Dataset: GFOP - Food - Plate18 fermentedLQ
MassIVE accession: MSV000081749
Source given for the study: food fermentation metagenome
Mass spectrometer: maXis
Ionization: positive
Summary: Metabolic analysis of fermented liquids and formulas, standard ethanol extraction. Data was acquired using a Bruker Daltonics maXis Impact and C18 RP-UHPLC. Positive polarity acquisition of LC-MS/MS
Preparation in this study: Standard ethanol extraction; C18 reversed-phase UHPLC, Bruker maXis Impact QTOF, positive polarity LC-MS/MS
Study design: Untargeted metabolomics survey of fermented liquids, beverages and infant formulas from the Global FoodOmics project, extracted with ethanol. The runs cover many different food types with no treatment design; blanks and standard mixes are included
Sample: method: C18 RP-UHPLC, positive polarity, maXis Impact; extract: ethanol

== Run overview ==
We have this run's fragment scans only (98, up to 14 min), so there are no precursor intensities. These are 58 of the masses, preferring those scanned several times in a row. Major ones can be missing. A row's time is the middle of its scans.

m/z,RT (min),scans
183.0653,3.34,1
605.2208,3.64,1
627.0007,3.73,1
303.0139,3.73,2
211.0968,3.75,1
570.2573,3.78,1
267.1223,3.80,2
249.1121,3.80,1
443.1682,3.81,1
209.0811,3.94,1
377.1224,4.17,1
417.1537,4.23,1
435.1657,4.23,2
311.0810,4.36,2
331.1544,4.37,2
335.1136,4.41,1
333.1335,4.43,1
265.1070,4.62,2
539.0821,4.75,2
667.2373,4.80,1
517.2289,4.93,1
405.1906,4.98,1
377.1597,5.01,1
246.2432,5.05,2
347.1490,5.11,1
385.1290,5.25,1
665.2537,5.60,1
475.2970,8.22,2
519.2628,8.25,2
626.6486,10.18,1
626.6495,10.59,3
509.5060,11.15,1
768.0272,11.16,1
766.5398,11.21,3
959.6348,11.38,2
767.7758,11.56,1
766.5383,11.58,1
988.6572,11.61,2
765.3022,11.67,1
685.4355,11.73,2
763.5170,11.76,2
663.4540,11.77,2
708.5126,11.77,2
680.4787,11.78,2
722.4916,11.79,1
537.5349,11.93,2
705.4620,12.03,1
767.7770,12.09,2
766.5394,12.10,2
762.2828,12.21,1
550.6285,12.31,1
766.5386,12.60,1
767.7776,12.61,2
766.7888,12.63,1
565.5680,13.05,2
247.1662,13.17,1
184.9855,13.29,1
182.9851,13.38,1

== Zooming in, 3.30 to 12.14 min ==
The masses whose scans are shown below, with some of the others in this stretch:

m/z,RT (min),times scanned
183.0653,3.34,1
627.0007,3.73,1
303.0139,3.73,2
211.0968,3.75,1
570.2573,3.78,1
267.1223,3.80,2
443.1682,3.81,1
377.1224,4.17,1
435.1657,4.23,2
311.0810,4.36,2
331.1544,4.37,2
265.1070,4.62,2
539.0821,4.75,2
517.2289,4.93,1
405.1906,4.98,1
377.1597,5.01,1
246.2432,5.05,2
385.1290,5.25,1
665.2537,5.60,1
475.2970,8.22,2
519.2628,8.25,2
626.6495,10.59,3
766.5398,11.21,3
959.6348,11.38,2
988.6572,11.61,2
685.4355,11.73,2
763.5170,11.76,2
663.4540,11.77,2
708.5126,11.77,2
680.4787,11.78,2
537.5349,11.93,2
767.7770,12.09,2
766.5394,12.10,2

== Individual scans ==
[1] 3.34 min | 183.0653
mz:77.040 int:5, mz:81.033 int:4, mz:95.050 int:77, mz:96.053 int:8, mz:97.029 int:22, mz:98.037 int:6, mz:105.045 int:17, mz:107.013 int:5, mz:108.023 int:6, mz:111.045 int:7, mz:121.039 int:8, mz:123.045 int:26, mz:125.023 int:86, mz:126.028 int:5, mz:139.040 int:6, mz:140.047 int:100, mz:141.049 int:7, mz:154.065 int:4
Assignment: Tentatively Syringaldehyde, COc1cc(C=O)cc(OC)c1O or a related isomer (C9H10O4, [M+H]+). Likely class: Phenols.
Structure candidates for C9H10O4 [M+H]+, most likely first: Syringaldehyde, COc1cc(C=O)cc(OC)c1O, p=37% | other, p=63%
Peak formulas, by exact mass: m/z 95.050 C6H7O+ (loss of C3H4O3) | m/z 97.029 C5H5O2+ (loss of C4H6O2) | m/z 123.045 C7H7O2+ (loss of C2H4O2) | m/z 125.023 C6H5O3+ (loss of C3H6O) | m/z 139.040 C7H7O3+ (loss of C2H4O) | m/z 140.047 C7H8O3+•

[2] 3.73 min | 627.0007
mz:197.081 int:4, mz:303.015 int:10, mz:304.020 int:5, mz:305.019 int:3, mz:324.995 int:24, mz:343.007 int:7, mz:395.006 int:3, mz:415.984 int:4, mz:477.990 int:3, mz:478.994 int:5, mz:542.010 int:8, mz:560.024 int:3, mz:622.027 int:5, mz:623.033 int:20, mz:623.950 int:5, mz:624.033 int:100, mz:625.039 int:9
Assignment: Composition C28H12NaO16+; not identified further. This ion alone may not settle the call. Some main peaks are unassigned, so the spectrum may be mixed.

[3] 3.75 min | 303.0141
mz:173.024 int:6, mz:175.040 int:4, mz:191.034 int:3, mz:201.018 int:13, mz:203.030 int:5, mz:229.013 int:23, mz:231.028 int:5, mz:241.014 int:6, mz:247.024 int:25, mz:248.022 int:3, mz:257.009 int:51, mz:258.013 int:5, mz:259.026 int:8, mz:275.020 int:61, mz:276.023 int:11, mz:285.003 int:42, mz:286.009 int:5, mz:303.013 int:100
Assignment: [M+H]+ of Ellagic acid (C14H6O8); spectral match. c1(=O)oc2c(O)c(O)cc3c(=O)oc4c(O)c(O)cc1c4c23. Class: Phenylpropanoids and polyketides / Tannins.
Peak formulas, by exact mass: m/z 231.028 C12H7O5+ (loss of C2O3) | m/z 247.024 C12H7O6+ (loss of C2O2) | m/z 275.020 C13H7O7+ (loss of CO) | m/z 303.013 precursor

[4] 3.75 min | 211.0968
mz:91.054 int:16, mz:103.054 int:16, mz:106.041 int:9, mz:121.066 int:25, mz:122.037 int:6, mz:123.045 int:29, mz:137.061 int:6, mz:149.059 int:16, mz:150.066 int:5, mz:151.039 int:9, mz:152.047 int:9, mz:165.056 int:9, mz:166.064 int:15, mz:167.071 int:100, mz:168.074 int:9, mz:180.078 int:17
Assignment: C11H15O4+; most likely C11H14O4 as [M+H]+. No structure assigned.
Structure candidates for C11H14O4 [M+H]+, most likely first: 3-(4-hydroxy-3,5-dimethoxyphenyl)propanal, COc1cc(CCC=O)cc(OC)c1O, p=15% | other, p=85%
Peak formulas, by exact mass: m/z 91.054 C7H7+ (loss of C4H8O4) | m/z 103.054 C8H7+ (loss of C3H8O4) | m/z 149.059 C9H9O2+ (loss of C2H6O2) | m/z 151.039 C8H7O3+ (loss of C3H8O) | m/z 165.056 C9H9O3+ (loss of C2H6O) | m/z 167.071 C9H11O3+ (loss of C2H4O) | m/z 180.078 C10H12O3+•

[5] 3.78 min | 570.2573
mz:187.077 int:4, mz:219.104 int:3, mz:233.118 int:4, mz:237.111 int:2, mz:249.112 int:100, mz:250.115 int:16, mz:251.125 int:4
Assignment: C27H40NO12+; most likely C27H36O12 as [M+NH4]+. No structure assigned. Likely class: Lignan glycosides.
Peak formulas, by exact mass: m/z 187.077 C12H11O2+ | m/z 233.118 C14H17O3+ | m/z 249.112 C14H17O4+

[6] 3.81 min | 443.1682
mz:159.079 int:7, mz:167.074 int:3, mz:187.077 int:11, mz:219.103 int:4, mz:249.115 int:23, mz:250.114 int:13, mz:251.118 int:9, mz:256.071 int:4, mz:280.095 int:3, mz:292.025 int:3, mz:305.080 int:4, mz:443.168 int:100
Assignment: Best ion formula, uncertain: C22H28NaO8+.

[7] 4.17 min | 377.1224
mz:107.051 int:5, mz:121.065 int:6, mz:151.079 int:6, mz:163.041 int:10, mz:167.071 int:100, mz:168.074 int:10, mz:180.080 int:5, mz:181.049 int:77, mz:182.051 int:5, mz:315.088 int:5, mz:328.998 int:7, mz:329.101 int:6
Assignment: C19H21O8+; most likely C19H20O8 as [M+H]+. No structure assigned.
Structure candidates for C19H20O8 [M+H]+, most likely first: COc1cc(OC)c2c(c1)OC(c1ccc(OCC(=O)O)c(O)c1)C(O)C2, p=39% | COc1cc(OC)c2c(c1)OC(c1cc(O)c(OC)cc1O)C(OC)C2=O, p=3% | other, p=58%
Peak formulas, by exact mass: m/z 121.065 C8H9O+ | m/z 167.071 C9H11O3+ | m/z 181.049 C9H9O4+ (loss of C10H12O4) | m/z 315.088 C17H15O6+ (loss of C2H6O2) | m/z 329.101 C18H17O6+ (loss of CH4O2)

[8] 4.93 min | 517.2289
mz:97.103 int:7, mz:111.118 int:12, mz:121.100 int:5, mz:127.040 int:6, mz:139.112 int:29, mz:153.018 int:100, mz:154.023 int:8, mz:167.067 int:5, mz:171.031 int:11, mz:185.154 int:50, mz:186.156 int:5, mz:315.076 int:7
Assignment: C24H37O12+; most likely C24H36O12 as [M+H]+. No structure assigned. Likely class: Fatty Acyls.
Structure candidates for C24H36O12 [M+H]+, most likely first: CCCCC(OC1OC(COC(=O)c2cc(O)c(O)c(O)c2)C(O)C(O)C1O)C(C)CC(=O)OCC (in silico), p=17% | other, p=83%
Peak formulas, by exact mass: m/z 139.112 C9H15O+ | m/z 153.018 C7H5O4+ | m/z 185.154 C11H21O2+

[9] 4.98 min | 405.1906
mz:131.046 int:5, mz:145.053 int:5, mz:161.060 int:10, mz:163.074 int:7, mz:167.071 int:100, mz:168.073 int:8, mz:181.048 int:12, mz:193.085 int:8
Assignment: C22H29O7+; most likely C22H28O7 as [M+H]+. No structure assigned.
Peak formulas, by exact mass: m/z 161.060 C10H9O2+ | m/z 167.071 C9H11O3+ | m/z 193.085 C11H13O3+

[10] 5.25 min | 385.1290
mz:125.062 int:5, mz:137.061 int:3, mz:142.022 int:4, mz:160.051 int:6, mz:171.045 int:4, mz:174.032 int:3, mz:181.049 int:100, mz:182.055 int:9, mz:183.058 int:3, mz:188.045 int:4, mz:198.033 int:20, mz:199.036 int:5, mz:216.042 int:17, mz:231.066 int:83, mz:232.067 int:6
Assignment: C21H21O7+; most likely C21H20O7 as [M+H]+. No structure assigned.
Peak formulas, by exact mass: m/z 181.049 C9H9O4+ | m/z 216.042 C12H8O4+• | m/z 231.066 C13H11O4+ (loss of C8H10O3)

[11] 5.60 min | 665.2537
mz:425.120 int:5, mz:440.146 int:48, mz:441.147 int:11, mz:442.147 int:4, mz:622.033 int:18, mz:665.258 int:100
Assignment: C34H42NaO12+; most likely C34H42O12 as [M+Na]+. No structure assigned. Likely class: Furanoid lignans.
Structure candidates for C34H42O12 [M+Na]+, most likely first: COc1cc(C2OCC3C(c4cc(OC)c(OC(C)C(O)c5cc(OC)c(OC)c(OC)c5)c(OC)c4)OCC23)cc(OC)c1O (in silico), p=5% | COc1cc(C(OC)C(C)Oc2c(OC)cc(C3OCC4C(c5cc(OC)c(O)c(OC)c5)OCC34)cc2OC)cc(OC)c1O (in silico), p=5% | other, p=90%
Peak formulas, by exact mass: m/z 425.120 C21H22NaO8+ | m/z 665.258 precursor

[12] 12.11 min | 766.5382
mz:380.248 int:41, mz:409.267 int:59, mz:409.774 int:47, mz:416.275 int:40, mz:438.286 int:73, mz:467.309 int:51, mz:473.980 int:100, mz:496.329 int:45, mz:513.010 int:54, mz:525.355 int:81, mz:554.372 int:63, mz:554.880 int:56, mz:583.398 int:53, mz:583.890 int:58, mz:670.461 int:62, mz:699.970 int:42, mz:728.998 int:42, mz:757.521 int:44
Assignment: Best ion formula, uncertain: C43H77NO8P+.

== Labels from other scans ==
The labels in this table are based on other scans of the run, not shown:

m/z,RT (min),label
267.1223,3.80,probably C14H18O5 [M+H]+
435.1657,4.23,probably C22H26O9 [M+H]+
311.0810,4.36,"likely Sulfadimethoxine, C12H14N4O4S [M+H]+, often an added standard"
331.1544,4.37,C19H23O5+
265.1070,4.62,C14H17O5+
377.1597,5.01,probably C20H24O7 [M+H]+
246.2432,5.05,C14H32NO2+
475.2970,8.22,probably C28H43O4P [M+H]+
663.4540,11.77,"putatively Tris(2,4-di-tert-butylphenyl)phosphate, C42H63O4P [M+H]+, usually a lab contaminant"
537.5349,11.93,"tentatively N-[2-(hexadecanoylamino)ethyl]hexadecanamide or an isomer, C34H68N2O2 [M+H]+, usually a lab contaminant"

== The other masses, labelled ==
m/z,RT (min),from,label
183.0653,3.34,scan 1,"tentatively Syringaldehyde or an isomer, C9H10O4 [M+H]+"
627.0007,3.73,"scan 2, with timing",probably [2M+Na]+ of the molecule that gives 303.0139 (putatively Ellagic acid)
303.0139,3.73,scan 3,"putatively Ellagic acid, C14H6O8 [M+H]+"
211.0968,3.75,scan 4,probably C11H14O4 [M+H]+
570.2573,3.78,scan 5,probably C27H36O12 [M+NH4]+
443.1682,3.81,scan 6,tentatively C22H28NaO8+
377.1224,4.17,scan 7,probably C19H20O8 [M+H]+
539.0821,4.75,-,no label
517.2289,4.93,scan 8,probably C24H36O12 [M+H]+
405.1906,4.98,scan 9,probably C22H28O7 [M+H]+
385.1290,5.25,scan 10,probably C21H20O7 [M+H]+
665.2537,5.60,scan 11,probably C34H42O12 [M+Na]+
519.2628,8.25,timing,probably [M+2Na-H]+ of the molecule that gives 475.2970 (C28H43O4P)
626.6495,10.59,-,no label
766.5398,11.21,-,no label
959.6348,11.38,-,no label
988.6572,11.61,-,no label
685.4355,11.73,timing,"probably [M+Na]+ of the molecule that gives 663.4540 (putatively Tris(2,4-di-tert-butylphenyl)phosphate), usually a lab contaminant"
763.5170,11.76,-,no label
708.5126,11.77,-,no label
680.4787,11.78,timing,"probably [M+NH4]+ of the molecule that gives 663.4540 (putatively Tris(2,4-di-tert-butylphenyl)phosphate), usually a lab contaminant"
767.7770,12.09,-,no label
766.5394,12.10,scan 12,tentatively C43H77NO8P+

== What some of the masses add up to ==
- At 3.73 min, 2 masses probably come from one molecule, putatively Ellagic acid (C14H6O8): 303.0139 [M+H]+ and 627.0007 [2M+Na]+.
- At 8.22 min, 2 masses probably come from one molecule, C28H43O4P: 475.2970 [M+H]+ and 519.2628 [M+2Na-H]+.
- At 11.77 min, 3 masses probably come from one molecule, putatively Tris(2,4-di-tert-butylphenyl)phosphate (C42H63O4P), usually a lab contaminant: 663.4540 [M+H]+, 685.4355 [M+Na]+ and 680.4787 [M+NH4]+.